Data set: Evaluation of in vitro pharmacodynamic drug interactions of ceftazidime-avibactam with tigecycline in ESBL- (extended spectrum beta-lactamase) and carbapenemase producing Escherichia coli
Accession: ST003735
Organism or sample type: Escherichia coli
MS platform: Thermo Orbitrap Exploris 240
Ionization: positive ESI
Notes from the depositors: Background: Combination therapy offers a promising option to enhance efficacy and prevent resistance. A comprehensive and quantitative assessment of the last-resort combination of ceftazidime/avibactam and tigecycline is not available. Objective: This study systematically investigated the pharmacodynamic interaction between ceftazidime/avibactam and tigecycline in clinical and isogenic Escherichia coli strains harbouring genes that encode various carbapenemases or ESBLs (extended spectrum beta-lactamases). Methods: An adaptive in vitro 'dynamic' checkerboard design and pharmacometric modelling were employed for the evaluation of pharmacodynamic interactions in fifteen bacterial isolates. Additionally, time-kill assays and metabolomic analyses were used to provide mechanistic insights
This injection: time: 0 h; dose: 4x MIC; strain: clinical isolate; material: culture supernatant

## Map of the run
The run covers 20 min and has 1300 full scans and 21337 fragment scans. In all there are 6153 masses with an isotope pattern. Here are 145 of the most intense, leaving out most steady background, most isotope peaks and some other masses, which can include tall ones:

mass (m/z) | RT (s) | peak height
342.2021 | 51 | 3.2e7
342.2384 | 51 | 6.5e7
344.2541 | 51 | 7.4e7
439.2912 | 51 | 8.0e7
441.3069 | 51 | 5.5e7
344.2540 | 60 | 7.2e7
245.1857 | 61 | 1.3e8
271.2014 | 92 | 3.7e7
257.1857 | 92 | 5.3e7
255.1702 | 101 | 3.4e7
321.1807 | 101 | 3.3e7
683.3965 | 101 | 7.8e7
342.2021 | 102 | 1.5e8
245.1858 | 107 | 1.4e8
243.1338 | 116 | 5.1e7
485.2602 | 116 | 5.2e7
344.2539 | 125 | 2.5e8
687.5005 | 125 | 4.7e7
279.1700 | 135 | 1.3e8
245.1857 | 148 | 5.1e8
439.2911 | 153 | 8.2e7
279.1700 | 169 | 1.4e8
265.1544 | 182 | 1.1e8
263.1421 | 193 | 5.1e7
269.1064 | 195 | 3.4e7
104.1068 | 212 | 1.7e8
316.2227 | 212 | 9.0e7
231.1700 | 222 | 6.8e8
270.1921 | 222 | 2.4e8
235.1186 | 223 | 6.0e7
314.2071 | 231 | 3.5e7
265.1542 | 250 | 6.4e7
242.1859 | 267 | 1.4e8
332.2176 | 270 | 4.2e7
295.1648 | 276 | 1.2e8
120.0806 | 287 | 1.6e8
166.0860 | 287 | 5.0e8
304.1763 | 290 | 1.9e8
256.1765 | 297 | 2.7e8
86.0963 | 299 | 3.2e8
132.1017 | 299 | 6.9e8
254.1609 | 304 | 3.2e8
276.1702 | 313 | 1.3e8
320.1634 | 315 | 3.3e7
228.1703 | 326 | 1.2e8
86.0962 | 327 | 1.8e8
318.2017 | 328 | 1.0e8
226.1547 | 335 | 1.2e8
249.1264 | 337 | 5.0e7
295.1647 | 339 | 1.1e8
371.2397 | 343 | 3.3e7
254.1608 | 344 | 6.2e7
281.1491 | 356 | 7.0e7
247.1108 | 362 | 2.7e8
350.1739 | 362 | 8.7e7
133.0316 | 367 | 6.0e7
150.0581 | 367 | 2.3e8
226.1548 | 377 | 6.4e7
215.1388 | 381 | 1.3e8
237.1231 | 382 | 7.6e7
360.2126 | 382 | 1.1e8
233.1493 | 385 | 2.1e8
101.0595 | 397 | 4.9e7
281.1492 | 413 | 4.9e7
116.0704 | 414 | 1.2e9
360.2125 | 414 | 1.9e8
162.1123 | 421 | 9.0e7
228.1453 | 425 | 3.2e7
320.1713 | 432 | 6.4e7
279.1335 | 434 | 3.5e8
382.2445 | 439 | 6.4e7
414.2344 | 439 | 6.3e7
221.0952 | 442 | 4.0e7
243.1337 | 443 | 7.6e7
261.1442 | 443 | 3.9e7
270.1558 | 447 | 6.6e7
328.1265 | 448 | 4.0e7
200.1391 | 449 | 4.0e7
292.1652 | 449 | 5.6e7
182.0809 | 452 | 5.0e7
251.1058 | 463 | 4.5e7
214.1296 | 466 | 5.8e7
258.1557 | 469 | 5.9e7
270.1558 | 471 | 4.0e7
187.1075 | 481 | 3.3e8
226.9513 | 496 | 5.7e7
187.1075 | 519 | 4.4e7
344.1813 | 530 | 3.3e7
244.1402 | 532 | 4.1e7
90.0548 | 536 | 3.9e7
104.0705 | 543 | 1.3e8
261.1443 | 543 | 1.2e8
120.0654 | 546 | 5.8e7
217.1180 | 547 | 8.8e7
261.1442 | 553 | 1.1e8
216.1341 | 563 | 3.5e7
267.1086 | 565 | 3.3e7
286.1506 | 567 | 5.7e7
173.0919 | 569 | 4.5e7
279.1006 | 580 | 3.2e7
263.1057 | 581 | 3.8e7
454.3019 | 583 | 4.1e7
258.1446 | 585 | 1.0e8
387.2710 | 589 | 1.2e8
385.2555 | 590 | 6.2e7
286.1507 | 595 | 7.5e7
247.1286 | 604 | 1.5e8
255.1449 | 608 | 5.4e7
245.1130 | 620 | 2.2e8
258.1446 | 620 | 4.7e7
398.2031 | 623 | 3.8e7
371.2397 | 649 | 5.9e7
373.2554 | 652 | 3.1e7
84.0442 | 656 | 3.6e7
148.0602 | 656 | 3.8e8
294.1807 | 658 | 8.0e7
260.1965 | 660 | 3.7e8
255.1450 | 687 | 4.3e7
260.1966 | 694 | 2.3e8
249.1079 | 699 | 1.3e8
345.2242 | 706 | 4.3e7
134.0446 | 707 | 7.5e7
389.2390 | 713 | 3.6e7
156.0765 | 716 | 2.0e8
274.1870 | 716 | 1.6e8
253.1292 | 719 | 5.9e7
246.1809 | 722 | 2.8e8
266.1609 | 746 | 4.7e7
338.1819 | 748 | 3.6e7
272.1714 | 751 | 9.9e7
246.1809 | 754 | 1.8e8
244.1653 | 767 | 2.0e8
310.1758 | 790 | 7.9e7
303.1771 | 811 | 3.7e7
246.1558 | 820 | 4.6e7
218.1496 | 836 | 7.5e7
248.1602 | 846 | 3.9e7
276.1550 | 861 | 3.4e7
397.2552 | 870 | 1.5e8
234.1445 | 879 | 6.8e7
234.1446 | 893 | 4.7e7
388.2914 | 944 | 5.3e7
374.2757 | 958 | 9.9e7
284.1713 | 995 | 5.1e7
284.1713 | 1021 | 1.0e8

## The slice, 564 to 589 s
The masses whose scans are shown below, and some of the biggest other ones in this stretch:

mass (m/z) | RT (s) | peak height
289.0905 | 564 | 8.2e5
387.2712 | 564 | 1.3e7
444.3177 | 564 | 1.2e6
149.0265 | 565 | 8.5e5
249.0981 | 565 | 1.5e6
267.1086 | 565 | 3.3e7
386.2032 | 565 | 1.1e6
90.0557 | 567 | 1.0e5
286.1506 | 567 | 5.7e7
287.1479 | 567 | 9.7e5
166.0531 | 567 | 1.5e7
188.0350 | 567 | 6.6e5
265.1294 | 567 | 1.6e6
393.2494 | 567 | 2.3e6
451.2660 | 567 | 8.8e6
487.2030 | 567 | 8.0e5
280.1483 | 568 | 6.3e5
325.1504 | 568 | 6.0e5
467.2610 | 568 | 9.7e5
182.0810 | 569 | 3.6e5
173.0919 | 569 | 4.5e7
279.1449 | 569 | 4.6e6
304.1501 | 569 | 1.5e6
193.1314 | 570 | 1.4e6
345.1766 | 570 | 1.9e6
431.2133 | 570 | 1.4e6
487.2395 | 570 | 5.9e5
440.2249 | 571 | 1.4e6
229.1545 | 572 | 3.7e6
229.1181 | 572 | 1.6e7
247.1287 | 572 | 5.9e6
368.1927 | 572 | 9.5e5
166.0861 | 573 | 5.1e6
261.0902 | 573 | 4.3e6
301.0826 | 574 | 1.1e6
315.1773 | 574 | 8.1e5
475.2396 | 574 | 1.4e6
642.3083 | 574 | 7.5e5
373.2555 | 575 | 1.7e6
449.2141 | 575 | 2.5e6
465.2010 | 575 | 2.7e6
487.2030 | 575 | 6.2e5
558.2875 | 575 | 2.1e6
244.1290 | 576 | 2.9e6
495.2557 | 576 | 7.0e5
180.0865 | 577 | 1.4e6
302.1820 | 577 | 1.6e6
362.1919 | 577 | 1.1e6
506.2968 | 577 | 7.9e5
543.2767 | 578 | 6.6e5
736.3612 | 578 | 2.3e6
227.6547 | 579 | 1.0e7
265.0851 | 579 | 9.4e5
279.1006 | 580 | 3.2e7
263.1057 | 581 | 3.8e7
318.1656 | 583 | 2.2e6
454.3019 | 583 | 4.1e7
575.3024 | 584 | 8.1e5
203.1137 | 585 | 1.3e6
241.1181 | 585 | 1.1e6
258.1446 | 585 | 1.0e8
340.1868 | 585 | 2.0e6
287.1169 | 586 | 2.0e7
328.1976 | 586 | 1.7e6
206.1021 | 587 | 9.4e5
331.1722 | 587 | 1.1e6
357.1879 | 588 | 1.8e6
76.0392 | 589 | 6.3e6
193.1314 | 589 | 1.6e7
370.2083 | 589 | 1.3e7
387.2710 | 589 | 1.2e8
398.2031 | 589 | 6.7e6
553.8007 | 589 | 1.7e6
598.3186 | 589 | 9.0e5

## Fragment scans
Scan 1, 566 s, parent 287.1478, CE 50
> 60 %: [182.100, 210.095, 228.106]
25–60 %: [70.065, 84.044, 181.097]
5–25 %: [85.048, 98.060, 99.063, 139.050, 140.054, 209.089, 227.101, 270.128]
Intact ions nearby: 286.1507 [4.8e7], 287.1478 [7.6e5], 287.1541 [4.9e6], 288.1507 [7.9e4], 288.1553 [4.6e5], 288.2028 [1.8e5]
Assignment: Low-mass fragments fit 139.050 C6H7N2O2+, 98.060 C5H8NO+, 84.044 C4H6NO+, 70.065 C4H8N+. Commonly read as 84.044 (glutamate or glutamine fragment), 70.065 (proline immonium), though other structures fit. The spectrum may be mixed.

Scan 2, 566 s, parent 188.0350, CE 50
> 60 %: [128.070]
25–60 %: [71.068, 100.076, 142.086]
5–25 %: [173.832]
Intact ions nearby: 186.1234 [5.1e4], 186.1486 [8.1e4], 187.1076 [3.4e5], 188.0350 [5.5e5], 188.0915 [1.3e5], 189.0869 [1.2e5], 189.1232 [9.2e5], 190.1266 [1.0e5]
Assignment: The ion is C5H11NNaO3S+. This ion alone may not settle the call. Much of the strong signal is not assigned to this ion.

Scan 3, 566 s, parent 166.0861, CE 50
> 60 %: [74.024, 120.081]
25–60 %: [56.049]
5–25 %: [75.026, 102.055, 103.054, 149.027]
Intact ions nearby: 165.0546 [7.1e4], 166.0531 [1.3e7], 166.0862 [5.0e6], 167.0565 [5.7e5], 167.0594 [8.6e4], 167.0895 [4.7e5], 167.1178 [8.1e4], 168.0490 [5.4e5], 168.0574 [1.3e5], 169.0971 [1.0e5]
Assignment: [M+H]+ of C9H11NO2, probably Phenylalanine, NC(Cc1ccccc1)C(=O)O. Class: Carboxylic acids and derivatives. The spectrum may be mixed.
Candidates for C9H11NO2 [M+H]+, with the chance of each:
  Phenylalanine, NC(Cc1ccccc1)C(=O)O, p=0.85
  other, p=0.15
Peaks:
  m/z 120.081 C8H10N+ phenylalanine immonium
  m/z 103.054 C8H7+ (loss of CH5NO2)
  m/z 102.055 C4H8NO2+ (loss of C5H4)
  m/z 74.024 C2H4NO2+ (loss of C7H8)
  m/z 56.049 C3H6N+

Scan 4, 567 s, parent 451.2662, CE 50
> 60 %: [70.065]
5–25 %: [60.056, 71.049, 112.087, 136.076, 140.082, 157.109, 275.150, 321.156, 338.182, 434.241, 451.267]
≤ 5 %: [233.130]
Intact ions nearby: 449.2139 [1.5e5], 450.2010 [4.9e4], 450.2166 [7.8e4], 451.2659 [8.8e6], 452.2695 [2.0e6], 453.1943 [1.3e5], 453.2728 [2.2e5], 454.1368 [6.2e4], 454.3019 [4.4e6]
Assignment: [M+H]+ of C21H34N6O5; a weak lead is Arg-Tyr-Ile, CCC(C)C(NC(=O)C(Cc1ccc(O)cc1)NC(=O)C(N)CCCN=C(N)N)C(=O)O or something close to it.
Peaks:
  m/z 451.267 C21H35N6O5+ (precursor)
  m/z 434.241 C21H32N5O5+ (loss of NH3)
  m/z 338.182 C15H24N5O4+
  m/z 321.156 C15H21N4O4+
  m/z 275.150 C14H19N4O2+
  m/z 157.109 C6H13N4O+
  m/z 140.082 C6H10N3O+
  m/z 136.076 C8H10NO+
  m/z 112.087 C5H10N3+
  m/z 71.049 C4H7O+
  m/z 70.065 C4H8N+

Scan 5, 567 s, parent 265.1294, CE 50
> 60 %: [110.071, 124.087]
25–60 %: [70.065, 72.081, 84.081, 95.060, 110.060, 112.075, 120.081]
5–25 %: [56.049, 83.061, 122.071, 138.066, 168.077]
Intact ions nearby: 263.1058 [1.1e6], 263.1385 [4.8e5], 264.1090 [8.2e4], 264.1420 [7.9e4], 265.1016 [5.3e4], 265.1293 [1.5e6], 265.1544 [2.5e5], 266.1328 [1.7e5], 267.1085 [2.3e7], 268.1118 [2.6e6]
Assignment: Ion formula probably C12H17N4O3+.
Peaks:
  m/z 168.077 C7H10N3O2+ (loss of C5H7NO)
  m/z 138.066 C6H8N3O+
  m/z 124.087 C6H10N3+
  m/z 122.071 C6H8N3+
  m/z 120.081 C8H10N+
  m/z 110.071 C5H8N3+
  m/z 110.060 C6H8NO+
  m/z 95.060 C5H7N2+
  m/z 84.081 C5H10N+
  m/z 83.061 C4H7N2+
  m/z 72.081 C4H10N+
  m/z 70.065 C4H8N+
  m/z 56.049 C3H6N+

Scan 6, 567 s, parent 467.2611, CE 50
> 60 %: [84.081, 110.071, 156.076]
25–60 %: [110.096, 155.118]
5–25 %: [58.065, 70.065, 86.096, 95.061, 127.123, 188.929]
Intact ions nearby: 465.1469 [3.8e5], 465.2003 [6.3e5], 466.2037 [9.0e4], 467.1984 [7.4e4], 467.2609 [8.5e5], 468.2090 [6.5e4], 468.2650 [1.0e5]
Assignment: Ranked ion formulas (unconfirmed): C21H35N6O6+ 0.73. Top candidate: [M+H]+ of C21H34N6O6. Assuming C21H35N6O6+: assigned product ions: 156.076 C6H10N3O2+, 155.118 C8H15N2O+, 127.123 C7H15N2+, 110.096 C7H12N+, 110.071 C5H8N3+, 95.061 C5H7N2+, 86.096 C5H12N+, 84.081 C5H10N+, 70.065 C4H8N+, 58.065 C3H8N+.

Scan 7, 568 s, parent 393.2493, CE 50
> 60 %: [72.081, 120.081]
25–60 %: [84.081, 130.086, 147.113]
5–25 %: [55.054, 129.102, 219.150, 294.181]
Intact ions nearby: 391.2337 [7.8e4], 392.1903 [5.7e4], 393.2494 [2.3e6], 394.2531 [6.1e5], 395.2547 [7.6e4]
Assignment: [M+H]+ of C20H32N4O4; a weak lead is valylphenylalanyllysine, CC(C)C(N)C(=O)NC(Cc1ccccc1)C(=O)NC(CCCCN)C(=O)O or something close to it.
Peaks:
  m/z 294.181 C15H24N3O3+ (loss of C5H9NO)
  m/z 219.150 C13H19N2O+
  m/z 147.113 C6H15N2O2+
  m/z 130.086 C6H12NO2+
  m/z 129.102 C6H13N2O+
  m/z 120.081 C8H10N+
  m/z 84.081 C5H10N+
  m/z 72.081 C4H10N+
  m/z 55.054 C4H7+

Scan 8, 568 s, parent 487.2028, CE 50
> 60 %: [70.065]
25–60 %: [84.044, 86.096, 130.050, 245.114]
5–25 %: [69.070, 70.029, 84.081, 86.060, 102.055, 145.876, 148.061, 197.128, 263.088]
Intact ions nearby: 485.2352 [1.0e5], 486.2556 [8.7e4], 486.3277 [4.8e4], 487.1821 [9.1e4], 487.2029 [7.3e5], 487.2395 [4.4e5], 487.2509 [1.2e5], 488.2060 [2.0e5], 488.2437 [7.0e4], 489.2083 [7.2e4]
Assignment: Likely formula C20H30N4O10 ([M+H]+, ion C20H31N4O10+).
Candidates for C20H30N4O10 [M+H]+, with the chance of each:
  CCC(C)C(NC(=O)C1CCC(=O)N1)C(=O)NC(CC(=O)O)C(=O)NC(CCC(=O)O)C(=O)O (in silico), p=0.07
  CC(C)CC(NC(=O)C1CCC(=O)N1)C(=O)NC(CC(=O)O)C(=O)NC(CCC(=O)O)C(=O)O (in silico), p=0.05
  other, p=0.88
Peaks:
  m/z 263.088 C9H15N2O7+
  m/z 197.128 C10H17N2O2+
  m/z 148.061 C5H10NO4+
  m/z 130.050 C5H8NO3+
  m/z 102.055 C4H8NO2+
  m/z 86.096 C5H12N+
  m/z 86.060 C4H8NO+
  m/z 84.081 C5H10N+
  m/z 84.044 C4H6NO+
  m/z 70.065 C4H8N+
  m/z 70.029 C3H4NO+
  m/z 69.070 C5H9+

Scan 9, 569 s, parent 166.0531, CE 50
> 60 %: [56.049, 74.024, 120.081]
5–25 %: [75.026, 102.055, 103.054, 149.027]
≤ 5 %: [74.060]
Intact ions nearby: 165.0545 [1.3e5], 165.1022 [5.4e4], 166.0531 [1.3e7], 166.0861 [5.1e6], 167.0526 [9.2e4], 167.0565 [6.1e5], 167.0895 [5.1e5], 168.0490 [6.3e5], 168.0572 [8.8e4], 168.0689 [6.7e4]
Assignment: [M+H]+ of C5H11NO3S, probably Methionine sulfoxide, C[S+]([O-])CCC(N)C(=O)O. Class: Carboxylic acids and derivatives.
Candidates for C5H11NO3S [M+H]+, with the chance of each:
  Methionine sulfoxide, C[S+]([O-])CCC(N)C(=O)O, p=0.87
  other, p=0.13
Peaks:
  m/z 149.027 C5H9O3S+ (loss of NH3)
  m/z 102.055 C4H8NO2+ (*CCC(N)C(=O)O)
  m/z 74.060 C3H8NO+ (loss of C2H4O2S)
  m/z 74.024 C2H4NO2+ (loss of C3H8OS)
  m/z 56.049 C3H6N+

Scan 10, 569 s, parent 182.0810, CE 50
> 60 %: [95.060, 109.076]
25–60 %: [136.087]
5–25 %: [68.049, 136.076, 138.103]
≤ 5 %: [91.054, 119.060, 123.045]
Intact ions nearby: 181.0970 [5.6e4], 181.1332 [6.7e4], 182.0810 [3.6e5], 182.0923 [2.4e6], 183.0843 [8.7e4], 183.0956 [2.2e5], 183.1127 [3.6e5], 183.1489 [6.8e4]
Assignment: The ion is C9H12NO3+. Much of the strong signal is not assigned to this ion. The spectrum may be mixed.

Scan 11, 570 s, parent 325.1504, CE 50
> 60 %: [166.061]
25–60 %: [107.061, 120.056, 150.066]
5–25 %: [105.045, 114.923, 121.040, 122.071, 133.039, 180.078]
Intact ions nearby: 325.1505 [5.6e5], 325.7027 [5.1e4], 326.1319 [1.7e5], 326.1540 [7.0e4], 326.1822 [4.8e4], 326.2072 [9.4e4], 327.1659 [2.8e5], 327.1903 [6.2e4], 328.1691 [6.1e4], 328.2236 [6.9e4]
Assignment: The ion is C14H21N4O5+.
Peaks:
  m/z 180.078 C10H12O3+•
  m/z 166.061 C7H8N3O2+
  m/z 150.066 C7H8N3O+
  m/z 133.039 C7H5N2O+
  m/z 122.071 C6H8N3+
  m/z 121.040 C6H5N2O+
  m/z 120.056 C6H6N3+
  m/z 107.061 C6H7N2+
  m/z 105.045 C6H5N2+

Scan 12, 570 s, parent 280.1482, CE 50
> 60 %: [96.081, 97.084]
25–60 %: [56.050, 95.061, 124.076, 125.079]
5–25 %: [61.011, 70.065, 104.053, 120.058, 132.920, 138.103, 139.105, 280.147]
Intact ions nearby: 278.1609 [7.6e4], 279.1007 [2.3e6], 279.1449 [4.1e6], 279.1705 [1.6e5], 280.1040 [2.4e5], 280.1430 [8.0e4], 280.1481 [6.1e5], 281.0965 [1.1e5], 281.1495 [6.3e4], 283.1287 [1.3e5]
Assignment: Low-mass fragments fit 138.103 C7H12N3+, 124.076 C7H10NO+, 96.081 C6H10N+, 95.061 C5H7N2+, 70.065 C4H8N+, 56.050 C3H6N+. Commonly read as 70.065 (proline immonium), though other structures fit.

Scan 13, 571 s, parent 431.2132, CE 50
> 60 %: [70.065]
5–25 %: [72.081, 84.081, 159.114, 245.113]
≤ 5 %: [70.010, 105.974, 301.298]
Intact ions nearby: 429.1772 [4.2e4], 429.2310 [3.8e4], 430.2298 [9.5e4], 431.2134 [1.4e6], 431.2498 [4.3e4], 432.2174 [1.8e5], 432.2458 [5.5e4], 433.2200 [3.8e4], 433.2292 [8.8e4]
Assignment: Likely formula C18H30N4O8 ([M+H]+, ion C18H31N4O8+).
Candidates for C18H30N4O8 [M+H]+, with the chance of each:
  CC(C)C(NC(=O)C(N)CO)C(=O)N1CCCC1C(=O)NC(CCC(=O)O)C(=O)O (in silico), p=0.15
  other, p=0.85
Peaks:
  m/z 245.113 C10H17N2O5+
  m/z 84.081 C5H10N+
  m/z 72.081 C4H10N+
  m/z 70.065 C4H8N+

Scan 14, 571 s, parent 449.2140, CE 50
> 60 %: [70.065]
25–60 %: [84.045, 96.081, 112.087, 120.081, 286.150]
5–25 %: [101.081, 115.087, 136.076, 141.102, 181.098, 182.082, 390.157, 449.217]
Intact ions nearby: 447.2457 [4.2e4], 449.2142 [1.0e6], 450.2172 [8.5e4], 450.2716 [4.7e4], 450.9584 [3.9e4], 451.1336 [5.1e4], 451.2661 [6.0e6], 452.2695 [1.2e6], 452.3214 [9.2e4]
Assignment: Ion formula probably C20H29N6O6+.
Peaks:
  m/z 449.217 C20H29N6O6+ (precursor)
  m/z 286.150 C11H20N5O4+
  m/z 182.082 C9H12NO3+
  m/z 181.098 C9H13N2O2+
  m/z 141.102 C7H13N2O+
  m/z 136.076 C8H10NO+
  m/z 120.081 C8H10N+
  m/z 115.087 C5H11N2O+
  m/z 112.087 C5H10N3+
  m/z 96.081 C6H10N+
  m/z 84.045 C4H6NO+
  m/z 70.065 C4H8N+

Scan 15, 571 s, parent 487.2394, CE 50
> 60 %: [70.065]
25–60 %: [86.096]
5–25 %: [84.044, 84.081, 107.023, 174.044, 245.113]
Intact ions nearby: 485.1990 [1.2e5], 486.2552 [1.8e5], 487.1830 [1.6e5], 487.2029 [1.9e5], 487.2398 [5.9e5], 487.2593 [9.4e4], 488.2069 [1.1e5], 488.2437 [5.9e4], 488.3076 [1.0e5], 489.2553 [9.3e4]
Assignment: The ion is C21H35N4O9+.
Peaks:
  m/z 245.113 C10H17N2O5+
  m/z 107.023 C5H3N2O+
  m/z 86.096 C5H12N+
  m/z 84.081 C5H10N+
  m/z 84.044 C4H6NO+
  m/z 70.065 C4H8N+

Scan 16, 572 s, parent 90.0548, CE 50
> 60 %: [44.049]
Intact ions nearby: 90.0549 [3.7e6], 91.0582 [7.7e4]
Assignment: Likely formula C3H7NO2 ([M+H]+, ion C3H8NO2+). A better scan would help confirm this.
Candidates for C3H7NO2 [M+H]+, with the chance of each:
  Alanine, CC(N)C(=O)O, p=0.31
  beta-Alanine, NCCC(=O)O, p=0.03
  other, p=0.66
Peaks:
  m/z 44.049 C2H6N+ (loss of CH2O2)

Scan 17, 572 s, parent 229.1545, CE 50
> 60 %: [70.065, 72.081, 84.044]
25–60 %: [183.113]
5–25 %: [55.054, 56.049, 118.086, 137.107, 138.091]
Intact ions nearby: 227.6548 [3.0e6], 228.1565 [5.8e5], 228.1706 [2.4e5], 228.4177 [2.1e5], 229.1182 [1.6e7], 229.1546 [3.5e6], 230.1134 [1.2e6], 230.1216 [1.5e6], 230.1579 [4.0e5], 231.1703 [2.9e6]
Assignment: Likely formula C11H20N2O3 ([M+H]+, ion C11H21N2O3+). The spectrum may be mixed.
Peaks:
  m/z 183.113 C9H15N2O2+ (loss of C2H6O)
  m/z 138.091 C8H12NO+ (loss of C3H9NO2)
  m/z 137.107 C8H13N2+ (loss of C3H8O3)
  m/z 118.086 C5H12NO2+
  m/z 84.044 C4H6NO+
  m/z 72.081 C4H10N+
  m/z 70.065 C4H8N+
  m/z 56.049 C3H6N+
  m/z 55.054 C4H7+

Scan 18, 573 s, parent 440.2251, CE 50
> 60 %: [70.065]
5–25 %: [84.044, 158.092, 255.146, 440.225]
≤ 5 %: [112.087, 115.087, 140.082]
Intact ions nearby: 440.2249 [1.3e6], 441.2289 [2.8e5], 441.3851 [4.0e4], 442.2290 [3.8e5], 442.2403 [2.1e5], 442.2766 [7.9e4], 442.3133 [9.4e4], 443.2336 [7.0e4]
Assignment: Likely formula C18H29N7O6 ([M+H]+, ion C18H30N7O6+). Class: Polypeptides.
Candidates for C18H29N7O6 [M+H]+, with the chance of each:
  N=C(N)NCCCC(NC(=O)C1CCCN1C(=O)CNC(=O)C1CCC(=O)N1)C(=O)O (in silico), p=0.16
  other, p=0.84
Peaks:
  m/z 440.225 C18H30N7O6+ (precursor)
  m/z 255.146 C11H19N4O3+
  m/z 158.092 C6H12N3O2+
  m/z 140.082 C6H10N3O+
  m/z 115.087 C5H11N2O+
  m/z 112.087 C5H10N3+
  m/z 84.044 C4H6NO+
  m/z 70.065 C4H8N+

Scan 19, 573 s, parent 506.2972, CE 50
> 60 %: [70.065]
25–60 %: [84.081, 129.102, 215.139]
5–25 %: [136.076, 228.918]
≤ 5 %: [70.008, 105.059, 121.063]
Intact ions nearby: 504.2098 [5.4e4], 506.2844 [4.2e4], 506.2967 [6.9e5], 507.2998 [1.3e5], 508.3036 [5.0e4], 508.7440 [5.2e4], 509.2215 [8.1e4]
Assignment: The ion is C25H40N5O6+.
Peaks:
  m/z 215.139 C10H19N2O3+
  m/z 136.076 C8H10NO+
  m/z 129.102 C6H13N2O+
  m/z 84.081 C5H10N+
  m/z 70.065 C4H8N+

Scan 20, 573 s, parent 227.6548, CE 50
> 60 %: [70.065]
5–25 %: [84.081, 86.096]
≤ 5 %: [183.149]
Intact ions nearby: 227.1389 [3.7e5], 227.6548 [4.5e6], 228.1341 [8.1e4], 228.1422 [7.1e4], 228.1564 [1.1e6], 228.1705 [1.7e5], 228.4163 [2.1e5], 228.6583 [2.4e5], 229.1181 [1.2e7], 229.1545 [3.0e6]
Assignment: Reads as multiply charged ion. This ion alone may not settle the call.

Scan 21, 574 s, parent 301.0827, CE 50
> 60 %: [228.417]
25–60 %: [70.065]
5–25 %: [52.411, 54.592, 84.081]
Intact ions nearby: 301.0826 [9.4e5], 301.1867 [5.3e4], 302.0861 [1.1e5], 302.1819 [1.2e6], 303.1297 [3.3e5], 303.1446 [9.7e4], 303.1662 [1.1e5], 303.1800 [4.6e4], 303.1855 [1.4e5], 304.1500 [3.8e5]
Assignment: Ion formula probably C10H18N2NaO5S+. A better scan would help confirm this. Much of the strong signal is not assigned to this ion.

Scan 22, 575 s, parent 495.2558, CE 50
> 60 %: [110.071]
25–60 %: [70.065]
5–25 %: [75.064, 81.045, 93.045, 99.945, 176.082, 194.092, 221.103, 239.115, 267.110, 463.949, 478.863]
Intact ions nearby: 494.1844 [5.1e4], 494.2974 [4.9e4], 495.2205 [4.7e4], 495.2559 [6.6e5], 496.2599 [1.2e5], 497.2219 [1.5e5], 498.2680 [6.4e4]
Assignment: Likely formula C22H34N6O7 ([M+H]+, ion C22H35N6O7+). Class: Polypeptides.
Peaks:
  m/z 267.110 C13H17NO5+•
  m/z 221.103 C10H13N4O2+
  m/z 194.092 C9H12N3O2+
  m/z 176.082 C9H10N3O+
  m/z 110.071 C5H8N3+
  m/z 93.045 C5H5N2+
  m/z 81.045 C4H5N2+
  m/z 70.065 C4H8N+

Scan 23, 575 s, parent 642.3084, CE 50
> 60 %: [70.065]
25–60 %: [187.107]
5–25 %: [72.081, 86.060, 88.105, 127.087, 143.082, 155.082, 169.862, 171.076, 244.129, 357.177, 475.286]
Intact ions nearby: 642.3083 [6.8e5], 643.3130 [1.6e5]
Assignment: Likely formula C27H43N7O11 ([M+H]+, ion C27H44N7O11+).
Peaks:
  m/z 357.177 C15H25N4O6+
  m/z 244.129 C10H18N3O4+
  m/z 187.107 C8H15N2O3+
  m/z 171.076 C7H11N2O3+
  m/z 155.082 C7H11N2O2+
  m/z 143.082 C6H11N2O2+
  m/z 127.087 C6H11N2O+
  m/z 86.060 C4H8NO+
  m/z 72.081 C4H10N+
  m/z 70.065 C4H8N+

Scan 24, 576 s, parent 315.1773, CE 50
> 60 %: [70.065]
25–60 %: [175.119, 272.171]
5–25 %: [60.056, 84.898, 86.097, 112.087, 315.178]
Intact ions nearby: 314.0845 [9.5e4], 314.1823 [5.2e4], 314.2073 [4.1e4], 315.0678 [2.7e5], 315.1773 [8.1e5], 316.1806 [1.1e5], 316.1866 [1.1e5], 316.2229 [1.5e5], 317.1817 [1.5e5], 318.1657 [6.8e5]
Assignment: Likely formula C12H22N6O4 ([M+H]+, ion C12H23N6O4+).
Peaks:
  m/z 315.178 C12H23N6O4+ (precursor)
  m/z 272.171 C11H22N5O3+ (loss of HNCO)
  m/z 175.119 C6H15N4O2+
  m/z 112.087 C5H10N3+
  m/z 86.097 C5H12N+
  m/z 70.065 C4H8N+

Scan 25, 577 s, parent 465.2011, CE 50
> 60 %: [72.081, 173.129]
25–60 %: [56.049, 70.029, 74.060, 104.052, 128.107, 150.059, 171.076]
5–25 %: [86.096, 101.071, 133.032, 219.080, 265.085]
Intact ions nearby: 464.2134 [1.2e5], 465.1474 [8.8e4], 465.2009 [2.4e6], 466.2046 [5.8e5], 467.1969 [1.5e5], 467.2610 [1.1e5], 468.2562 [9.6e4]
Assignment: Likely formula C18H32N4O8S ([M+H]+, ion C18H33N4O8S+). Class: Carboxylic acids and derivatives.
Candidates for C18H32N4O8S [M+H]+, with the chance of each:
  CSCCC(NC(=O)C(CC(=O)O)NC(=O)C(NC(=O)C(N)C(C)O)C(C)C)C(=O)O (in silico), p=0.06
  CSCCC(NC(=O)CC(NC(=O)C(NC(=O)C(N)C(C)O)C(C)C)C(=O)O)C(=O)O (in silico), p=0.05
  other, p=0.89
Peaks:
  m/z 265.085 C9H17N2O5S+
  m/z 173.129 C8H17N2O2+
  m/z 171.076 C7H11N2O3+
  m/z 150.059 C5H12NO2S+
  m/z 133.032 C5H9O2S+
  m/z 128.107 C7H14NO+
  m/z 104.052 C4H10NS+
  m/z 101.071 C4H9N2O+
  m/z 86.096 C5H12N+
  m/z 74.060 C3H8NO+
  m/z 72.081 C4H10N+
  m/z 70.029 C3H4NO+
  m/z 56.049 C3H6N+

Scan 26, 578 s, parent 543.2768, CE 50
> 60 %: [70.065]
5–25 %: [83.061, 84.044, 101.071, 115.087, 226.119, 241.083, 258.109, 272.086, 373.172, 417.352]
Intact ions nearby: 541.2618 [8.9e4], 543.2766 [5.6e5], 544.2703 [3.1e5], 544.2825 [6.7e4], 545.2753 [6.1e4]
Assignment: Likely formula C23H38N6O9 ([M+H]+, ion C23H39N6O9+).
Peaks:
  m/z 258.109 C10H16N3O5+
  m/z 241.083 C11H9N6O+
  m/z 226.119 C10H16N3O3+
  m/z 115.087 C5H11N2O+
  m/z 101.071 C4H9N2O+
  m/z 84.044 C4H6NO+
  m/z 83.061 C4H7N2+
  m/z 70.065 C4H8N+

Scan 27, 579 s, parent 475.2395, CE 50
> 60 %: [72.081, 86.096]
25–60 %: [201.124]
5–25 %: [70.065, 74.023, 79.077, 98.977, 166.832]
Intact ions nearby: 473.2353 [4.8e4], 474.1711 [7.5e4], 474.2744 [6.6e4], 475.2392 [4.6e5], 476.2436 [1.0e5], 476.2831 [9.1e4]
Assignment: The ion is C20H35N4O9+. Class: Polypeptides. A better scan would help confirm this.
Peaks:
  m/z 201.124 C9H17N2O3+
  m/z 86.096 C5H12N+
  m/z 74.023 C2H4NO2+
  m/z 72.081 C4H10N+
  m/z 70.065 C4H8N+

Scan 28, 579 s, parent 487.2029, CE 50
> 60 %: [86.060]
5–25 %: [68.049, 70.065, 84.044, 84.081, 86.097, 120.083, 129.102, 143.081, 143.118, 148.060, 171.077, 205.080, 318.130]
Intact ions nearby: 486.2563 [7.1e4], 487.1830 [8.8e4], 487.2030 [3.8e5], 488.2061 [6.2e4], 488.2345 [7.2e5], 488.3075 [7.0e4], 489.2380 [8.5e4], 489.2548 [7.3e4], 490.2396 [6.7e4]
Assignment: Likely formula C20H30N4O10 ([M+H]+, ion C20H31N4O10+).
Peaks:
  m/z 318.130 C12H20N3O7+
  m/z 171.077 C7H11N2O3+
  m/z 148.060 C5H10NO4+
  m/z 143.118 C7H15N2O+
  m/z 143.081 C6H11N2O2+
  m/z 129.102 C6H13N2O+
  m/z 86.097 C5H12N+
  m/z 86.060 C4H8NO+
  m/z 84.081 C5H10N+
  m/z 84.044 C4H6NO+
  m/z 70.065 C4H8N+
  m/z 68.049 C4H6N+

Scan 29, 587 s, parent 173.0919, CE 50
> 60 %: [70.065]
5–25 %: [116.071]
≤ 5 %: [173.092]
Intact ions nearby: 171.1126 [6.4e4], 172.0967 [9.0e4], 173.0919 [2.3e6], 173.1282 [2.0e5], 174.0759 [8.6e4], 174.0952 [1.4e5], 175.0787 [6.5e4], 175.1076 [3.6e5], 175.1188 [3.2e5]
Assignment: [M+H]+ of C7H12N2O3: Glycyl-L-proline, NCC(=O)N1CCCC1C(=O)O, or an isomer much like it.
Peaks:
  m/z 173.092 C7H13N2O3+ (precursor)
  m/z 116.071 C5H10NO2+ (loss of C2H3NO)
  m/z 70.065 C4H8N+

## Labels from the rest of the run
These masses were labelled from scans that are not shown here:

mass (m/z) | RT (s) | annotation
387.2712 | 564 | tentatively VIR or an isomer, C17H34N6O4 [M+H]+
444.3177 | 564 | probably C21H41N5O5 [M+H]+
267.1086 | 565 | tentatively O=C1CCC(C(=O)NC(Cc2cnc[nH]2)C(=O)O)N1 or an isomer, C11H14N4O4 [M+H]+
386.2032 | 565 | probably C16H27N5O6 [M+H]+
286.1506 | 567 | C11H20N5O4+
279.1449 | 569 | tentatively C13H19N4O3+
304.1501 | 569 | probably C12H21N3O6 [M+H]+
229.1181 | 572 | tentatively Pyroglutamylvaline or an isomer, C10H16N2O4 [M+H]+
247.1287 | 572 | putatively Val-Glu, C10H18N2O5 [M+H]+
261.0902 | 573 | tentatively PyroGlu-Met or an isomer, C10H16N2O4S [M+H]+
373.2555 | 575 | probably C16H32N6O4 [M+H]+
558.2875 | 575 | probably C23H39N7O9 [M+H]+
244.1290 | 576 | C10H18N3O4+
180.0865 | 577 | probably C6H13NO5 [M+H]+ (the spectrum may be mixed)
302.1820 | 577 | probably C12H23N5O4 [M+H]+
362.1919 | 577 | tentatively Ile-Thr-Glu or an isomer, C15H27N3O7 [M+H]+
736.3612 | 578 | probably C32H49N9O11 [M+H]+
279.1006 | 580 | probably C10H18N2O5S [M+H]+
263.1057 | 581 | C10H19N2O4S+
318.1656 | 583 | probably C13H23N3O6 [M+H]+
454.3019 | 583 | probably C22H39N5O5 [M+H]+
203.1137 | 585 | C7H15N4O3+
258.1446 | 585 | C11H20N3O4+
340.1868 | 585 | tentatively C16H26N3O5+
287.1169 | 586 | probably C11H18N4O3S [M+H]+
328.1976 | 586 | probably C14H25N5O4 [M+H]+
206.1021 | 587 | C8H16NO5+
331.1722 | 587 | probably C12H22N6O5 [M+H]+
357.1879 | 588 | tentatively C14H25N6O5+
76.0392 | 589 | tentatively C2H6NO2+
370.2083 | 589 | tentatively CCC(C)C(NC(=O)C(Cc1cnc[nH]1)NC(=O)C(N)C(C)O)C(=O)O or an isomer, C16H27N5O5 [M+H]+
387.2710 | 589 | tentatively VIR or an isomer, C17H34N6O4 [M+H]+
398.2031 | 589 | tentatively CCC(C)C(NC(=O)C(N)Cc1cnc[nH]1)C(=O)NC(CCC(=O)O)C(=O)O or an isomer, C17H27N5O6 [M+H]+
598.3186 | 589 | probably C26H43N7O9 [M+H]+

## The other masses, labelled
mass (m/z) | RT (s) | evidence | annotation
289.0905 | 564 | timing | probably [M+Na]+ of the molecule that gives 267.1086 (tentatively O=C1CCC(C(=O)NC(Cc2cnc[nH]2)C(=O)O)N1 or an isomer)
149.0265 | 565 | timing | probably [M+H-NH3]+ of the molecule that gives 166.0531 (likely Methionine sulfoxide)
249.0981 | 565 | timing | probably [M+H-H2O]+ of the molecule that gives 267.1086 (tentatively O=C1CCC(C(=O)NC(Cc2cnc[nH]2)C(=O)O)N1 or an isomer)
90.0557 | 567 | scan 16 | probably C3H7NO2 [M+H]+
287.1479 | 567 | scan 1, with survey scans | probably an isotope peak of 286.1506
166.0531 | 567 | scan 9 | likely Methionine sulfoxide, C5H11NO3S [M+H]+
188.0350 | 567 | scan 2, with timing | probably [M+Na]+ of the molecule that gives 166.0531 (likely Methionine sulfoxide)
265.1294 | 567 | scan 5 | tentatively C12H17N4O3+
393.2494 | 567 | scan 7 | tentatively valylphenylalanyllysine or an isomer, C20H32N4O4 [M+H]+
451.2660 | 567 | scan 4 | tentatively Arg-Tyr-Ile or an isomer, C21H34N6O5 [M+H]+
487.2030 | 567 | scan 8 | probably C20H30N4O10 [M+H]+
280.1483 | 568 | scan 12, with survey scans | probably an isotope peak of 279.1449
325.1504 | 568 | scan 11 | C14H21N4O5+
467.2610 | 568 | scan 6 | unknown
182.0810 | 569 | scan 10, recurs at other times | probably C9H12NO3+ (the spectrum may be mixed) (perhaps background, or a peak's tail)
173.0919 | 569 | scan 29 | Glycyl-L-proline or an isomer, C7H12N2O3 [M+H]+
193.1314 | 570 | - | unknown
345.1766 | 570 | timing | probably [2M+H]+ of the molecule that gives 173.0919 (Glycyl-L-proline or an isomer)
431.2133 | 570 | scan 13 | probably C18H30N4O8 [M+H]+
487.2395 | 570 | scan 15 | C21H35N4O9+
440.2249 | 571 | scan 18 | probably C18H29N7O6 [M+H]+
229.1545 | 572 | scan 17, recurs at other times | probably C11H20N2O3 [M+H]+ (the spectrum may be mixed) (perhaps background, or a peak's tail)
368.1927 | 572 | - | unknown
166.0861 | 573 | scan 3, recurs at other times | likely Phenylalanine, C9H11NO2 [M+H]+ (the spectrum may be mixed) (perhaps background, or a peak's tail)
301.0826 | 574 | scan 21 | tentatively C10H18N2NaO5S+ (the spectrum may be mixed)
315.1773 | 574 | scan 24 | probably C12H22N6O4 [M+H]+
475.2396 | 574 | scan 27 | probably C20H35N4O9+
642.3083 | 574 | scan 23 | probably C27H43N7O11 [M+H]+
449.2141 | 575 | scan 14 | tentatively C20H29N6O6+
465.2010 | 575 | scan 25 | probably C18H32N4O8S [M+H]+
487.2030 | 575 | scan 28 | probably C20H30N4O10 [M+H]+
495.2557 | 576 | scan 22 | probably C22H34N6O7 [M+H]+
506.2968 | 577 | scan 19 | C25H40N5O6+
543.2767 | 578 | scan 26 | probably C23H38N6O9 [M+H]+
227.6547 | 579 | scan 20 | probably a multiply charged ion
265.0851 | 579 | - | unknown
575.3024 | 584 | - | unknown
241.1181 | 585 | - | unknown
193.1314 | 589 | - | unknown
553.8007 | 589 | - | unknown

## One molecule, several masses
- At 565 s, 3 masses probably come from one molecule, tentatively O=C1CCC(C(=O)NC(Cc2cnc[nH]2)C(=O)O)N1 or an isomer (C11H14N4O4): 267.1086 [M+H]+, 289.0905 [M+Na]+ and 249.0981 [M+H-H2O]+.
- At 567 s, 3 masses probably come from one molecule, likely Methionine sulfoxide (C5H11NO3S): 166.0531 [M+H]+, 188.0350 [M+Na]+ and 149.0265 [M+H-NH3]+.
- At 569 s, 2 masses probably come from one molecule, Glycyl-L-proline or an isomer (C7H12N2O3): 173.0919 [M+H]+ and 345.1766 [2M+H]+.